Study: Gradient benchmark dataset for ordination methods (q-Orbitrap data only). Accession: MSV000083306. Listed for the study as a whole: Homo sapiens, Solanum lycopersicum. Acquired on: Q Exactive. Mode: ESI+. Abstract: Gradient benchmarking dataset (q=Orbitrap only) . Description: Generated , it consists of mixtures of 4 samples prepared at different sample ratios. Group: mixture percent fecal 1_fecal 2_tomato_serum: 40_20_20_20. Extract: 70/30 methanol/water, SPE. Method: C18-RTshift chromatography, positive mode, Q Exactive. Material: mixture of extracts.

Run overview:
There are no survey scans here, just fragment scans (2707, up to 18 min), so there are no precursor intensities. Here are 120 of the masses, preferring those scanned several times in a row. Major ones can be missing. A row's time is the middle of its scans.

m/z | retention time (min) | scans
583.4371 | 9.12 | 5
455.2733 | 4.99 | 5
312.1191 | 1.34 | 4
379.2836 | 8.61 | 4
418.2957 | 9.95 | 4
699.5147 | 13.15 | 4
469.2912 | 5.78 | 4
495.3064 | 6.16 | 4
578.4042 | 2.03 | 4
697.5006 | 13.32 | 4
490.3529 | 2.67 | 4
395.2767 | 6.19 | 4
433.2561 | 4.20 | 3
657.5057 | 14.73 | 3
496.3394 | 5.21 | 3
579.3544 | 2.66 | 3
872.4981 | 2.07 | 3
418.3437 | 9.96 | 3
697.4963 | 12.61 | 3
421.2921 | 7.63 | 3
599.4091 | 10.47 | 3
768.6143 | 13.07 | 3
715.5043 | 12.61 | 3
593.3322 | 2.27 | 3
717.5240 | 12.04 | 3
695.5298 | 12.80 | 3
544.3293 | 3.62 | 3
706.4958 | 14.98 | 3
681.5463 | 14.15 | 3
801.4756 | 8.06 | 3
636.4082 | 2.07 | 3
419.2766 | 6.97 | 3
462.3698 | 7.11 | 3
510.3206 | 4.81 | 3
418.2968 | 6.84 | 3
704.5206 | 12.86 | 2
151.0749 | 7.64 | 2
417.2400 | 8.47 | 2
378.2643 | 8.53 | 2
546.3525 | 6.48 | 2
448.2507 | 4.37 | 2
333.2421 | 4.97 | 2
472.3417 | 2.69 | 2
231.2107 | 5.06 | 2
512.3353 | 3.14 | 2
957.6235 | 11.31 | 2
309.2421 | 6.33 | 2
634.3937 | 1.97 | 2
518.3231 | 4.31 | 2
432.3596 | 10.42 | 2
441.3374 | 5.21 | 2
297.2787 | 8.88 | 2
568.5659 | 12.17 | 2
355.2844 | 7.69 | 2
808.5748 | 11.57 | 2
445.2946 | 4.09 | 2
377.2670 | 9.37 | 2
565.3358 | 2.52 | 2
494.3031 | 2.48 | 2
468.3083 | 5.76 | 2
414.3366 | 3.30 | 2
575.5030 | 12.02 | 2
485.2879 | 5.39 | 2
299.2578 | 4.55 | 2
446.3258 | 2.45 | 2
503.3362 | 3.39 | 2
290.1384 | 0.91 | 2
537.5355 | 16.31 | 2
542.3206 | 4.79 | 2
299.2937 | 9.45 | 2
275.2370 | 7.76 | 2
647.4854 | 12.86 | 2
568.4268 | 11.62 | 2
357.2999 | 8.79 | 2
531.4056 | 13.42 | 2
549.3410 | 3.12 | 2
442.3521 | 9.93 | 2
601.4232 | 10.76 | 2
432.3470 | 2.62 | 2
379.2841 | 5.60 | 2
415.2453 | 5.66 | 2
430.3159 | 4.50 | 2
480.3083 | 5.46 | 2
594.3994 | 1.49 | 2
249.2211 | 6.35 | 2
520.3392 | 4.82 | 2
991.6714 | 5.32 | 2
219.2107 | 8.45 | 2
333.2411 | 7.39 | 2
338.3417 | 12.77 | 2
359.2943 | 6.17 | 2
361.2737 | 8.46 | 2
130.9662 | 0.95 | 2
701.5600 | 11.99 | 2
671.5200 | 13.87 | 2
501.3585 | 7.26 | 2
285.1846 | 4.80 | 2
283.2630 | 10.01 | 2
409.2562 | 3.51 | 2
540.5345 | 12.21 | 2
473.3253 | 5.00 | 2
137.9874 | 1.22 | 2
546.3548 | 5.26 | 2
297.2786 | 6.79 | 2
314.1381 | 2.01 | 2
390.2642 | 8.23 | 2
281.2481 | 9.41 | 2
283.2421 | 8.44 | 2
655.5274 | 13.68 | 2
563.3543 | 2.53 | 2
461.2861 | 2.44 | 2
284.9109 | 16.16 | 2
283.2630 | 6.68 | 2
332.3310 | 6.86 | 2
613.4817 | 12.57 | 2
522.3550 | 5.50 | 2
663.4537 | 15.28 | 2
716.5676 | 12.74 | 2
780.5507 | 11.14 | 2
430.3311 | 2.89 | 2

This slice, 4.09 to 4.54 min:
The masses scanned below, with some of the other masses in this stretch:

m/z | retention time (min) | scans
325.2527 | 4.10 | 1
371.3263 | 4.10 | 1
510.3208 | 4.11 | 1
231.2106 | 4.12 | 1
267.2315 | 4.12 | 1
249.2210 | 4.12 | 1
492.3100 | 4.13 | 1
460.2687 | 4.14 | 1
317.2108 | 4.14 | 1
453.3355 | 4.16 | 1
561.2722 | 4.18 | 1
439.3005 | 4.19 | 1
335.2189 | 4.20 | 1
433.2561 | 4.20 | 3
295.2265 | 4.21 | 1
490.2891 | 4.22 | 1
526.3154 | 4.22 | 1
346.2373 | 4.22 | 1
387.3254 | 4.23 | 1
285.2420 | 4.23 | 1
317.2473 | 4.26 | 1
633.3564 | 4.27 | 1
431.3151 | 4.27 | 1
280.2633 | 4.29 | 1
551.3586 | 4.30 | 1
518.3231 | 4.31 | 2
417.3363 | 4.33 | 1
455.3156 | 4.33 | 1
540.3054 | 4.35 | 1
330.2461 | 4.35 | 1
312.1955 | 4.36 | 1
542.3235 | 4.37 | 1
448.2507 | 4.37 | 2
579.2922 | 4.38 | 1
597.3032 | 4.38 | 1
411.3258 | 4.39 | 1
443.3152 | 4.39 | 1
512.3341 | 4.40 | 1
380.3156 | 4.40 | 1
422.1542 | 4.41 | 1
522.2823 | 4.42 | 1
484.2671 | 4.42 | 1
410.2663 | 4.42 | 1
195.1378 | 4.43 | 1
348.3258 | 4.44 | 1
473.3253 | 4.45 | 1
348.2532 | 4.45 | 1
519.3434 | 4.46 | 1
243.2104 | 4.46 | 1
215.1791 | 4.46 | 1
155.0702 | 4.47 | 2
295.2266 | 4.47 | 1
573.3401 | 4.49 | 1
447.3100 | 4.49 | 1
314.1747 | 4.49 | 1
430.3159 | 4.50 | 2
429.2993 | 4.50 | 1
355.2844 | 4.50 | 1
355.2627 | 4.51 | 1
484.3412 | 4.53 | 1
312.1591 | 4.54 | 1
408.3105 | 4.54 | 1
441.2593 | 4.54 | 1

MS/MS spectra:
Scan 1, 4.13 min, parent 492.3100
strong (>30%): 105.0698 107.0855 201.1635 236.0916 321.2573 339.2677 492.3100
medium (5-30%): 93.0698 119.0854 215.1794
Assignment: lysophosphatidylcholine; LPC 16:2; C24H46NO7P; [M+H]+.
Peaks:
- 93.0698: C7H9+
- 105.0698: C8H9+
- 107.0855: C8H11+
- 119.0854: C9H11+
- 201.1635: C15H21+
- 215.1794: C16H23+
- 236.0916: C12H14NO4+
- 492.3100: C24H47NO7P+ precursor

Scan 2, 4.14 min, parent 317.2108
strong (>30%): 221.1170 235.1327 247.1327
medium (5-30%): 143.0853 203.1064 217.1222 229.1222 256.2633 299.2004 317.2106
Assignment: Ion formula C20H29O3+; adduct and structure open. Estimated probability 1.00. Likely class: Prenol lipids. Possibly formed in the source.
Peaks:
- 143.0853: C11H11+
- 203.1064: C13H15O2+
- 217.1222: C14H17O2+
- 221.1170: C13H17O3+
- 229.1222: C15H17O2+
- 235.1327: C14H19O3+
- 247.1327: C15H19O3+
- 299.2004: C20H27O2+
- 317.2106: C20H29O3+ precursor

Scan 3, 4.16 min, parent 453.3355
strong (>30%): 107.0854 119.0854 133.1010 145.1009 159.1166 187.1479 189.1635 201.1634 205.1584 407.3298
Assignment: Ion formula C30H45O3+; adduct and structure open. Estimated probability 1.00. Likely class: Prenol lipids.
Peaks:
- 107.0854: C8H11+
- 119.0854: C9H11+
- 145.1009: C11H13+
- 159.1166: C12H15+
- 187.1479: C14H19+
- 189.1635: C14H21+
- 201.1634: C15H21+
- 205.1584: C14H21O+
- 407.3298: C29H43O+

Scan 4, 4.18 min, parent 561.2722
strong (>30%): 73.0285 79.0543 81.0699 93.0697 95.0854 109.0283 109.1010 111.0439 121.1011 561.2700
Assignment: Best ion formula, uncertain: C27H45O10S+. Estimated probability 0.76.
Peaks:
- 73.0285: C3H5O2+
- 79.0543: C6H7+
- 81.0699: C6H9+
- 93.0697: C7H9+
- 95.0854: C7H11+
- 109.0283: C6H5O2+
- 109.1010: C8H13+
- 111.0439: C6H7O2+
- 561.2700: C27H45O10S+ precursor

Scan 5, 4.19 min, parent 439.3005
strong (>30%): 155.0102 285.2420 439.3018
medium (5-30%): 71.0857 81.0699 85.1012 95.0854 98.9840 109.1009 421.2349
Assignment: Small ions: 109.1009 C8H13+, 95.0854 C7H11+, 85.1012 C6H13+, 81.0699 C6H9+, 71.0857 C5H11+. No confident formula. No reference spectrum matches.

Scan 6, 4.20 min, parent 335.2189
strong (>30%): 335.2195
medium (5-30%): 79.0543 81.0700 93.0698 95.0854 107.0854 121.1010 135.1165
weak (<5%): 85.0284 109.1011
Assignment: Likely formula C18H32O4 ([M+Na]+, ion C18H32NaO4+). Estimated probability 0.91.
Peaks:
- 79.0543: C6H7+
- 81.0700: C6H9+
- 85.0284: C4H5O2+
- 93.0698: C7H9+
- 95.0854: C7H11+
- 107.0854: C8H11+
- 109.1011: C8H13+
- 335.2195: C18H32NaO4+ precursor

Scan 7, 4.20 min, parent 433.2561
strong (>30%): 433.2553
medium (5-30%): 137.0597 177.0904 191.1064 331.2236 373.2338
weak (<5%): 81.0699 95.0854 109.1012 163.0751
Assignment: Likely formula C23H38O6 ([M+Na]+, ion C23H38NaO6+). Estimated probability 0.96.
Peaks:
- 81.0699: C6H9+
- 95.0854: C7H11+
- 109.1012: C8H13+
- 137.0597: C8H9O2+
- 163.0751: C10H11O2+
- 177.0904: C11H13O2+
- 191.1064: C12H15O2+
- 331.2236: C19H32NaO3+
- 373.2338: C21H34NaO4+
- 433.2553: C23H38NaO6+ precursor

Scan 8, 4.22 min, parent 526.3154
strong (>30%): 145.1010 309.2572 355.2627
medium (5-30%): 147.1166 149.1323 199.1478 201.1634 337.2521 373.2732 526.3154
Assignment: The ion is best explained as C31H44NO6+.
Peaks:
- 145.1010: C11H13+
- 147.1166: C11H15+
- 149.1323: C11H17+
- 199.1478: C15H19+
- 201.1634: C15H21+
- 309.2572: C23H33+
- 337.2521: C24H33O+
- 355.2627: C24H35O2+
- 373.2732: C24H37O3+
- 526.3154: C31H44NO6+ precursor

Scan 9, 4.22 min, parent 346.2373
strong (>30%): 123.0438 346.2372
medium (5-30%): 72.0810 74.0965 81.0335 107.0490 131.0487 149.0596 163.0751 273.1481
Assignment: Ion formula C21H32NO3+; adduct and structure open. Estimated probability 1.00. Likely class: Phenols.
Peaks:
- 72.0810: C4H10N+
- 74.0965: C4H12N+
- 81.0335: C5H5O+
- 107.0490: C7H7O+
- 123.0438: C7H7O2+
- 131.0487: C9H7O+
- 149.0596: C9H9O2+
- 163.0751: C10H11O2+
- 273.1481: C17H21O3+
- 346.2372: C21H32NO3+ precursor

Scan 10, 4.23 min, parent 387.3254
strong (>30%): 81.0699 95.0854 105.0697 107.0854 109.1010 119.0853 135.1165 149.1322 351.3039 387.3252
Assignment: Ion formula C26H43O2+; adduct and structure open. Estimated probability 0.98. Likely class: Steroids and steroid derivatives.
Peaks:
- 81.0699: C6H9+
- 95.0854: C7H11+
- 105.0697: C8H9+
- 107.0854: C8H11+
- 109.1010: C8H13+
- 119.0853: C9H11+
- 149.1322: C11H17+
- 351.3039: C26H39+
- 387.3252: C26H43O2+ precursor

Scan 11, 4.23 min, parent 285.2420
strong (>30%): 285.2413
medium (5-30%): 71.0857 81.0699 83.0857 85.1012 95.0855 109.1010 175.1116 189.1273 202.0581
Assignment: Ion formula C17H33O3+; adduct and structure open. Estimated probability 1.00. Likely class: Glycerolipids.
Peaks:
- 71.0857: C5H11+
- 81.0699: C6H9+
- 83.0857: C6H11+
- 85.1012: C6H13+
- 95.0855: C7H11+
- 109.1010: C8H13+
- 285.2413: C17H33O3+ precursor

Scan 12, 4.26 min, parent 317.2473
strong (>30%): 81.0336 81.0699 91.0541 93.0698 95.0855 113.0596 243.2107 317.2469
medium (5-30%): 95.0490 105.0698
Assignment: Ion formula C21H33O2+; adduct and structure open. Estimated probability 1.00.
Peaks:
- 81.0336: C5H5O+
- 81.0699: C6H9+
- 91.0541: C7H7+
- 93.0698: C7H9+
- 95.0490: C6H7O+
- 95.0855: C7H11+
- 105.0698: C8H9+
- 113.0596: C6H9O2+
- 243.2107: C18H27+
- 317.2469: C21H33O2+ precursor
Possible structures for C21H32O2 [M+H]+ (probability):
- 5beta-pregnan-3,20-dione, CC(=O)C1CCC2C3CCC4CC(=O)CCC4(C)C3CCC12C: 3%
- pregn-20-yne-3,17-diol, (3alpha,5beta,17alpha)-, C#CC1(O)CCC2C3CCC4CC(O)CCC4(C)C3CCC21C: 3%
- other: 94%

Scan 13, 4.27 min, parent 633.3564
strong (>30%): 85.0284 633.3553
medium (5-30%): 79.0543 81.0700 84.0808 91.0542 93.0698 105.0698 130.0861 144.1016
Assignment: Small ions: 144.1016 C7H14NO2+, 130.0861 C6H12NO2+, 105.0698 C8H9+, 93.0698 C7H9+, 91.0542 C7H7+, 85.0284 C4H5O2+, 84.0808 C5H10N+, 81.0700 C6H9+, 79.0543 C6H7+. Possible markers: 91.0542 (benzyl or tropylium). Ranked ion formulas (unconfirmed): C34H53N2O7S+, score 0.50. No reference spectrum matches.

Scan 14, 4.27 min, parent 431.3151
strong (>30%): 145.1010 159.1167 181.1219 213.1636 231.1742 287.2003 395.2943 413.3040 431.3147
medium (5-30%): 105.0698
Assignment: Precursor loses H2O to 413.3040, 2 H2O to 395.2943. Small ions: 159.1167 C12H15+, 145.1010 C11H13+, 105.0698 C8H9+. No confident formula. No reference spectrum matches.

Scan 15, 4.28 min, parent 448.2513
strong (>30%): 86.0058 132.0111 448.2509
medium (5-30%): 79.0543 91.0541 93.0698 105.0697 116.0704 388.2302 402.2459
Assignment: C25H38NO4S+ fits the precursor's mass; [M+H]+ of C25H37NO4S. Structure not assigned.
Peaks:
- 79.0543: C6H7+
- 86.0058: C3H4NS+
- 91.0541: C7H7+
- 93.0698: C7H9+
- 105.0697: C8H9+
- 116.0704: C5H10NO2+
- 132.0111: C4H6NO2S+
- 388.2302: C23H34NO2S+
- 402.2459: C24H36NO2S+
- 448.2509: C25H38NO4S+ precursor

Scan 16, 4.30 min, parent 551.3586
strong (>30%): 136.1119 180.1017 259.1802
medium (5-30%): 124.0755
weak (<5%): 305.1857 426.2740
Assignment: Small ions: 136.1119 C9H14N+, 124.0755 C7H10NO+. Ranked ion formulas (unconfirmed): C32H47N4O4+, score 0.36. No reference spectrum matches.

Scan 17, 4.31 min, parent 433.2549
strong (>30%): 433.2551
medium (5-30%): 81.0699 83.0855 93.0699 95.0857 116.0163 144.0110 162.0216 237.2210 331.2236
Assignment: Likely formula C23H38O6 ([M+Na]+, ion C23H38NaO6+). A better scan would help confirm this. Estimated probability 0.83.
Peaks:
- 81.0699: C6H9+
- 83.0855: C6H11+
- 93.0699: C7H9+
- 95.0857: C7H11+
- 237.2210: C16H29O+
- 331.2236: C19H32NaO3+
- 433.2551: C23H38NaO6+ precursor

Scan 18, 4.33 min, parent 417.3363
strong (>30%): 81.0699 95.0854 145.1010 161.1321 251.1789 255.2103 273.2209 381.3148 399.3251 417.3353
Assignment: Ion formula C27H45O3+; adduct and structure open. Estimated probability 0.99. Likely class: Steroids and steroid derivatives.
Peaks:
- 81.0699: C6H9+
- 95.0854: C7H11+
- 145.1010: C11H13+
- 161.1321: C12H17+
- 255.2103: C19H27+
- 273.2209: C19H29O+
- 381.3148: C27H41O+
- 399.3251: C27H43O2+
- 417.3353: C27H45O3+ precursor

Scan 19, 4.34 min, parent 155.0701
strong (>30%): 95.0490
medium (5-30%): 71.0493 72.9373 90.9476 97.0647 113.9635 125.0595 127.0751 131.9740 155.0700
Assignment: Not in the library, but it fragments like 3,4-Dimethoxy-5-hydroxybenzaldehyde (COc1cc(C=O)cc(O)c1OC) offset by -27.9949 = -CO. Likely C8H10O3, observed as [M+H]+. The formula is firmer than the structure.
Peaks:
- 95.0490: C6H7O+
- 127.0751: C7H11O2+
- 155.0700: C8H11O3+ precursor

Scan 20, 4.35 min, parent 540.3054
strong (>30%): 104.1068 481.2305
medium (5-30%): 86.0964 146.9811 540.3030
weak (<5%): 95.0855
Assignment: Likely formula C26H48NO7P ([M+Na]+, ion C26H48NNaO7P+). Estimated probability 0.97. Likely class: Glycerophospholipids.
Peaks:
- 86.0964: C5H12N+
- 95.0855: C7H11+
- 104.1068: C5H14NO+
- 146.9811: C2H5NaO4P+
- 481.2305: C23H39NaO7P+
- 540.3030: C26H48NNaO7P+ precursor

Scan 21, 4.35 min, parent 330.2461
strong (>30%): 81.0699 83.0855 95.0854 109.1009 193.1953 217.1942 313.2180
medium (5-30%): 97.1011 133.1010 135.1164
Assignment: Formula only (level 4): C18H35NO2S, [M+H]+.
Peaks:
- 81.0699: C6H9+
- 83.0855: C6H11+
- 95.0854: C7H11+
- 97.1011: C7H13+
- 109.1009: C8H13+
- 193.1953: C14H25+
- 217.1942: C16H25+

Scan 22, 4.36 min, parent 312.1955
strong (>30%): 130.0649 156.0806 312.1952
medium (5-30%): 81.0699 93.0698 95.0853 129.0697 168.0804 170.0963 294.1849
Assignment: Ion formula C20H26NO2+; adduct and structure open. Estimated probability 0.99.
Peaks:
- 81.0699: C6H9+
- 93.0698: C7H9+
- 95.0853: C7H11+
- 129.0697: C10H9+
- 130.0649: C9H8N+
- 156.0806: C11H10N+
- 168.0804: C12H10N+
- 170.0963: C12H12N+
- 294.1849: C20H24NO+
- 312.1952: C20H26NO2+ precursor

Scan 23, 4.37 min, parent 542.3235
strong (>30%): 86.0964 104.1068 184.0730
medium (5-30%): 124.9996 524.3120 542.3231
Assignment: Level 3: LPC 20:5 | C28H48NO7P | [M+H]+.
Peaks:
- 86.0964: C5H12N+
- 104.1068: C5H14NO+
- 124.9996: C2H6O4P+
- 184.0730: C5H15NO4P+
- 524.3120: C28H47NO6P+
- 542.3231: C28H49NO7P+ precursor

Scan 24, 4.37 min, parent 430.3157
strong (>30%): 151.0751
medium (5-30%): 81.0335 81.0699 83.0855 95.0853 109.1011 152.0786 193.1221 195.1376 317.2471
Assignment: Likely formula C23H40O6 ([M+NH4]+, ion C23H44NO6+). Estimated probability 0.76.
Peaks:
- 81.0335: C5H5O+
- 81.0699: C6H9+
- 83.0855: C6H11+
- 95.0853: C7H11+
- 109.1011: C8H13+
- 151.0751: C9H11O2+
- 193.1221: C12H17O2+
- 195.1376: C12H19O2+
- 317.2471: C21H33O2+

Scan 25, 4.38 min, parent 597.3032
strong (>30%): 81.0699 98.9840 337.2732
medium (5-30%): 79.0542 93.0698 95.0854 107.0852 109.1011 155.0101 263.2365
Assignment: Likely the lipid LPI 18:2 (C27H49O12P, [M+H]+). Estimated probability 0.84.
Peaks:
- 79.0542: C6H7+
- 81.0699: C6H9+
- 93.0698: C7H9+
- 95.0854: C7H11+
- 98.9840: H4O4P+
- 107.0852: C8H11+
- 109.1011: C8H13+
- 155.0101: C3H8O5P+
- 263.2365: C18H31O+
- 337.2732: C21H37O3+

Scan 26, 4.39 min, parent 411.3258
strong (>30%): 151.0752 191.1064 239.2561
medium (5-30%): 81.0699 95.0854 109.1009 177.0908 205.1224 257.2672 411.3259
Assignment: Tentatively beta-Tocotrienol, CC(C)=CCCC(C)=CCCC(C)=CCCC1(C)CCc2c(C)c(O)cc(C)c2O1 or a related isomer (C28H42O2, [M+H]+). Estimated probability 0.51. Likely class: Prenol lipids.
Peaks:
- 81.0699: C6H9+
- 95.0854: C7H11+
- 109.1009: C8H13+
- 151.0752: C9H11O2+
- 177.0908: C11H13O2+
- 191.1064: C12H15O2+
- 205.1224: C13H17O2+
- 411.3259: C28H43O2+ precursor
Possible structures for C28H42O2 [M+H]+ (probability):
- beta-Tocotrienol, CC(C)=CCCC(C)=CCCC(C)=CCCC1(C)CCc2c(C)c(O)cc(C)c2O1: 23%
- gamma-Tocotrienol, CC(C)=CCCC(C)=CCCC(C)=CCCC1(C)CCc2cc(O)c(C)c(C)c2O1: 22%
- CC(C)=CCCC(C)=CCCC(C)=CCCC1(C)CCc2c(cc(C)c(O)c2C)O1: 10%
- CC(C)=CCCC(C)=CCCC(C)=CCCC1(C)CCc2cc(C)c(C)c(O)c2O1: 7%
- CC(C)=CCCC(C)=CCCC(C)=CCCC1(C)COc2c(cc(O)c(C)c2C)C1: 6%
- other: 32%

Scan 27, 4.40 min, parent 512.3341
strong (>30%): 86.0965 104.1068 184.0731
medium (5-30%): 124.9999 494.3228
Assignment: Tentatively the lipid LPC 16:0;O (C24H50NO8P, [M+H]+). Estimated probability 0.99.
Peaks:
- 86.0965: C5H12N+
- 104.1068: C5H14NO+
- 124.9999: C2H6O4P+
- 184.0731: C5H15NO4P+
- 494.3228: C24H49NO7P+

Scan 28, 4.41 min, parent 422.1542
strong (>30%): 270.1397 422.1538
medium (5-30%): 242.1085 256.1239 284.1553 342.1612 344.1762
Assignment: Tentatively CC(C)c1nc(N(C)S(C)(=O)=O)nc(-c2ccc(F)cc2)c1C=CC1OCCO1 or a related isomer (C20H24FN3O4S, [M+H]+). Estimated probability 0.52.
Peaks:
- 242.1085: C14H13FN3+
- 256.1239: C15H15FN3+
- 270.1397: C16H17FN3+
- 284.1553: C17H19FN3+
- 342.1612: C19H21FN3O2+
- 344.1762: C19H23FN3O2+
- 422.1538: C20H25FN3O4S+ precursor

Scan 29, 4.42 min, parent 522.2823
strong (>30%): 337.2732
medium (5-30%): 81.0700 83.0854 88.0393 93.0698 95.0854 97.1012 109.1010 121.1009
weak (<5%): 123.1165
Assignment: Ion formula C24H45NO9P+; adduct and structure open. Estimated probability 0.99. Likely class: Glycerophospholipids.
Peaks:
- 81.0700: C6H9+
- 83.0854: C6H11+
- 88.0393: C3H6NO2+
- 93.0698: C7H9+
- 95.0854: C7H11+
- 97.1012: C7H13+
- 109.1010: C8H13+
- 337.2732: C21H37O3+

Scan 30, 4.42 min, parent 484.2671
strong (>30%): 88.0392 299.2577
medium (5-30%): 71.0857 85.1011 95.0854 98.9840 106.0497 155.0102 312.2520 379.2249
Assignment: Tentatively the lipid LPS 15:0 (C21H42NO9P, [M+H]+). Estimated probability 0.59.
Peaks:
- 71.0857: C5H11+
- 85.1011: C6H13+
- 88.0392: C3H6NO2+
- 95.0854: C7H11+
- 98.9840: H4O4P+
- 106.0497: C3H8NO3+
- 155.0102: C3H8O5P+
- 299.2577: C18H35O3+
- 312.2520: C18H34NO3+
- 379.2249: C18H36O6P+

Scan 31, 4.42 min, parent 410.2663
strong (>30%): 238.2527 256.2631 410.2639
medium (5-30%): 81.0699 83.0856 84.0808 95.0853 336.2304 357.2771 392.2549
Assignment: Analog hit: LPE O-18:2 | [M+H]+ | delta -54.0470 | -C4H6. Formula C19H40NO6P, [M+H]+. The scaffold is a hypothesis.
Peaks:
- 81.0699: C6H9+
- 83.0856: C6H11+
- 84.0808: C5H10N+
- 95.0853: C7H11+
- 238.2527: C16H32N+
- 256.2631: C16H34NO+
- 336.2304: C16H35NO4P+
- 392.2549: C19H39NO5P+
- 410.2639: C19H41NO6P+ precursor

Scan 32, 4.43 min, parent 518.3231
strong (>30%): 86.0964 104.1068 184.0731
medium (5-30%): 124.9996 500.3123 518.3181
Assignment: Comes out with scan 20, and together they fit one molecule, C26H48NO7P, as [M+Na]+ there and [M+H]+ here. [M+H]+ of LPC 18:3, C26H48NO7P (rule-based lipid annotation). The chain is known only by its carbons and double bonds.
Peaks:
- 86.0964: C5H12N+
- 104.1068: C5H14NO+
- 124.9996: C2H6O4P+
- 184.0731: C5H15NO4P+
- 500.3123: C26H47NO6P+
- 518.3181: C26H49NO7P+ precursor

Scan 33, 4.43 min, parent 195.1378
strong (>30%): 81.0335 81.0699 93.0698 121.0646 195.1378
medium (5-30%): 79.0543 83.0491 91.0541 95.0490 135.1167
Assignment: Ion formula C12H19O2+; adduct and structure open. Estimated probability 1.00.
Peaks:
- 79.0543: C6H7+
- 81.0335: C5H5O+
- 81.0699: C6H9+
- 83.0491: C5H7O+
- 91.0541: C7H7+
- 93.0698: C7H9+
- 95.0490: C6H7O+
- 121.0646: C8H9O+
- 195.1378: C12H19O2+ precursor

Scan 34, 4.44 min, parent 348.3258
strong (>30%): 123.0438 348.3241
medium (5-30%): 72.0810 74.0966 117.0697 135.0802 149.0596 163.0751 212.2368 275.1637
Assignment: Best ion formula, uncertain: C23H42NO+. A better scan would help confirm this.

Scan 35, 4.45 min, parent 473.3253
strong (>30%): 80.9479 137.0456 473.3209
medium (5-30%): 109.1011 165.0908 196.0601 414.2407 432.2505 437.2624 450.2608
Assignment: Small ions: 137.0456 C5H5N4O+, 109.1011 C8H13+. No confident formula. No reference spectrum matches.

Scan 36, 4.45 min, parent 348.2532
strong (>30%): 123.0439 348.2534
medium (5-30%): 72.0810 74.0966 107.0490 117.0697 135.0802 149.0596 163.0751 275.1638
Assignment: Ion formula C21H34NO3+; adduct and structure open. Estimated probability 0.98. Likely class: Phenols.
Peaks:
- 72.0810: C4H10N+
- 74.0966: C4H12N+
- 107.0490: C7H7O+
- 117.0697: C9H9+
- 123.0439: C7H7O2+
- 135.0802: C9H11O+
- 149.0596: C9H9O2+
- 163.0751: C10H11O2+
- 275.1638: C17H23O3+
- 348.2534: C21H34NO3+ precursor

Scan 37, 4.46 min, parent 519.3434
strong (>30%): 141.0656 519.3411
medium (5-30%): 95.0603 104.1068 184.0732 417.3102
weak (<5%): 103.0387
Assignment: Small ions: 141.0656 C6H9N2O2+, 104.1068 C5H14NO+, 95.0603 C5H7N2+. Ranked ion formulas (unconfirmed): C29H47N2O6+, score 0.31. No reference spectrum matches.

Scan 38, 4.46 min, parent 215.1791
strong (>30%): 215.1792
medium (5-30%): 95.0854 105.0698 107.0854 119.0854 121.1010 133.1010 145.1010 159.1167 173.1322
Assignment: Ion formula C16H23+; adduct and structure open. Estimated probability 1.00.
Peaks:
- 95.0854: C7H11+
- 105.0698: C8H9+
- 107.0854: C8H11+
- 119.0854: C9H11+
- 145.1010: C11H13+
- 159.1167: C12H15+
- 173.1322: C13H17+
- 215.1792: C16H23+ precursor

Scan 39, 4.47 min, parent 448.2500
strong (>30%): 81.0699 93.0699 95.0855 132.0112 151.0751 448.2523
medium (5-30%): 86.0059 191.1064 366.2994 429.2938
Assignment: Small ions: 95.0855 C7H11+, 93.0699 C7H9+, 81.0699 C6H9+. Ranked ion formulas (unconfirmed): C25H38NO4S+, score 0.42. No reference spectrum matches.

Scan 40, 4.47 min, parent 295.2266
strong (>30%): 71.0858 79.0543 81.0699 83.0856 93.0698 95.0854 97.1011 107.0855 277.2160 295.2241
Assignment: Level 3: C18H30O3 | [M+H]+ | FA 18:3;O or isomer. Compound class: fatty acid.
Peaks:
- 71.0858: C5H11+
- 79.0543: C6H7+
- 81.0699: C6H9+
- 83.0856: C6H11+
- 93.0698: C7H9+
- 95.0854: C7H11+
- 97.1011: C7H13+
- 107.0855: C8H11+
- 277.2160: C18H29O2+
- 295.2241: C18H31O3+ precursor

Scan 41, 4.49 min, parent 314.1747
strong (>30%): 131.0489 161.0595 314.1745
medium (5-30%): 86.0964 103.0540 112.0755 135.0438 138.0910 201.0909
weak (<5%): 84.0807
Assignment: Ion formula C19H24NO3+; adduct and structure open. Estimated probability 1.00. Likely class: Benzodioxoles.
Peaks:
- 84.0807: C5H10N+
- 86.0964: C5H12N+
- 103.0540: C8H7+
- 112.0755: C6H10NO+
- 131.0489: C9H7O+
- 135.0438: C8H7O2+
- 138.0910: C8H12NO+
- 161.0595: C10H9O2+
- 201.0909: C13H13O2+
- 314.1745: C19H24NO3+ precursor

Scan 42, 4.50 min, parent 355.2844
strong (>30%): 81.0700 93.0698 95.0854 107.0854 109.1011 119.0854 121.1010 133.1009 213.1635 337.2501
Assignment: Likely formula C21H38O4 ([M+H]+, ion C21H39O4+). Estimated probability 0.74.
Peaks:
- 81.0700: C6H9+
- 93.0698: C7H9+
- 95.0854: C7H11+
- 107.0854: C8H11+
- 109.1011: C8H13+
- 119.0854: C9H11+

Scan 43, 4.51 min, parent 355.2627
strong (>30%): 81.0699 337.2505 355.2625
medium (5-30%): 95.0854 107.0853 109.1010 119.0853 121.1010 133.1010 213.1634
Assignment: Ion formula C24H35O2+; adduct and structure open. Estimated probability 1.00. Likely class: Steroids and steroid derivatives. Possibly formed in the source.
Peaks:
- 81.0699: C6H9+
- 95.0854: C7H11+
- 107.0853: C8H11+
- 109.1010: C8H13+
- 119.0853: C9H11+
- 213.1634: C16H21+
- 355.2625: C24H35O2+ precursor

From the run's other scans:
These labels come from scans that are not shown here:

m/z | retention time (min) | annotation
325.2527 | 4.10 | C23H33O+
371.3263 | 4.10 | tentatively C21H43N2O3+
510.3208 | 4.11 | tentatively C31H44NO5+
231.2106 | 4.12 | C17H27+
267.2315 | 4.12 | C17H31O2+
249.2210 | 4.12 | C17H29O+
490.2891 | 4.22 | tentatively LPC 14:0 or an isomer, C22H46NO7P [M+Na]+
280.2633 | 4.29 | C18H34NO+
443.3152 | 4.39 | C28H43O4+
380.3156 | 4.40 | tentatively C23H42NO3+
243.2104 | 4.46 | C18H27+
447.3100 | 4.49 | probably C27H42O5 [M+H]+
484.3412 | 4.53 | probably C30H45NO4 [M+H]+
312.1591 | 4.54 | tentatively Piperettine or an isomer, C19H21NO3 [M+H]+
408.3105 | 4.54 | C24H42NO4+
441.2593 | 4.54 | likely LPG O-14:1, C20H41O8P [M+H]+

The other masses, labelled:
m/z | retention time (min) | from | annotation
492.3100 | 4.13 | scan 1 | LPC 16:2, C24H46NO7P [M+H]+
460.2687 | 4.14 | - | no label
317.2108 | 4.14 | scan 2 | C20H29O3+
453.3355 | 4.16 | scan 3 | C30H45O3+
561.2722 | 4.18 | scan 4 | tentatively C27H45O10S+
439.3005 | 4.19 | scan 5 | no label
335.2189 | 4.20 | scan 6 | probably C18H32O4 [M+Na]+
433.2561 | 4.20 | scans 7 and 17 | probably C23H38O6 [M+Na]+
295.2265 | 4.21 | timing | probably [M+H-H2O]+ of the molecule that gives 335.2189 (C18H32O4)
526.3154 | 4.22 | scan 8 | C31H44NO6+
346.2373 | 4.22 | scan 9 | C21H32NO3+
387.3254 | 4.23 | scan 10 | C26H43O2+
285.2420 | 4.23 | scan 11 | C17H33O3+
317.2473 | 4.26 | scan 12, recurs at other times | C21H33O2+ (perhaps background, or a peak's tail)
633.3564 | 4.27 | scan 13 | no label
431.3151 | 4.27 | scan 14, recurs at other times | no label (perhaps background, or a peak's tail)
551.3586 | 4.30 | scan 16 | no label
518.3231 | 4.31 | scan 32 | LPC 18:3, C26H48NO7P [M+H]+
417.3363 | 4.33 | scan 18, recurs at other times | C27H45O3+ (perhaps background, or a peak's tail)
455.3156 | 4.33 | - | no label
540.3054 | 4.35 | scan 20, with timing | probably [M+Na]+ of the molecule that gives 518.3231 (LPC 18:3)
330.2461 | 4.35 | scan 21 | probably C18H35NO2S [M+H]+
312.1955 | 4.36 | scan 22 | C20H26NO2+
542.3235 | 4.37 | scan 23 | LPC 20:5, C28H48NO7P [M+H]+
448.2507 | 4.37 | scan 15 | probably C25H37NO4S [M+H]+
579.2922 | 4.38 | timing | probably [M+H-H2O]+ of the molecule that gives 597.3032 (likely LPI 18:2)
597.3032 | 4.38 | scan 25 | likely LPI 18:2, C27H49O12P [M+H]+
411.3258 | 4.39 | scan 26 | tentatively beta-Tocotrienol or an isomer, C28H42O2 [M+H]+
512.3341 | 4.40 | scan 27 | tentatively LPC 16:0;O, C24H50NO8P [M+H]+
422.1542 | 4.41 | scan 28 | tentatively CC(C)c1nc(N(C)S(C)(=O)=O)nc(-c2ccc(F)cc2)c1C=CC1OCCO1 or an isomer, C20H24FN3O4S [M+H]+
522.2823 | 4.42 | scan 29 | C24H45NO9P+
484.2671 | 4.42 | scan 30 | tentatively LPS 15:0, C21H42NO9P [M+H]+
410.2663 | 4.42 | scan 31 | probably C19H40NO6P [M+H]+
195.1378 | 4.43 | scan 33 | C12H19O2+
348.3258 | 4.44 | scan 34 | tentatively C23H42NO+
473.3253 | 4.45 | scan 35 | no label
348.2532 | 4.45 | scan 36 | C21H34NO3+
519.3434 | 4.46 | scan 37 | no label
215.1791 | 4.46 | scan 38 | C16H23+
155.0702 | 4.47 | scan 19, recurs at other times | probably C8H10O3 [M+H]+ (perhaps background, or a peak's tail)
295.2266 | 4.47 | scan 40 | tentatively FA 18:3;O or an isomer, C18H30O3 [M+H]+
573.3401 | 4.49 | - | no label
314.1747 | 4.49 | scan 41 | C19H24NO3+
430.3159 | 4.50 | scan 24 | probably C23H40O6 [M+NH4]+
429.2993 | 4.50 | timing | probably [M+H-H2O]+ of the molecule that gives 447.3100 (C27H42O5)
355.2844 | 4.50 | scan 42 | probably C21H38O4 [M+H]+
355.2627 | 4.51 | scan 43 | C24H35O2+

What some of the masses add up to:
- At 4.20 min, 2 masses probably come from one molecule, C18H32O4: 335.2189 [M+Na]+ and 295.2265 [M+H-H2O]+.
- At 4.31 min, 2 masses probably come from one molecule, LPC 18:3 (C26H48NO7P): 518.3231 [M+H]+ and 540.3054 [M+Na]+.
- At 4.38 min, 2 masses probably come from one molecule, likely LPI 18:2 (C27H49O12P): 597.3032 [M+H]+ and 579.2922 [M+H-H2O]+.
- At 4.49 min, 2 masses probably come from one molecule, C27H42O5: 447.3100 [M+H]+ and 429.2993 [M+H-H2O]+.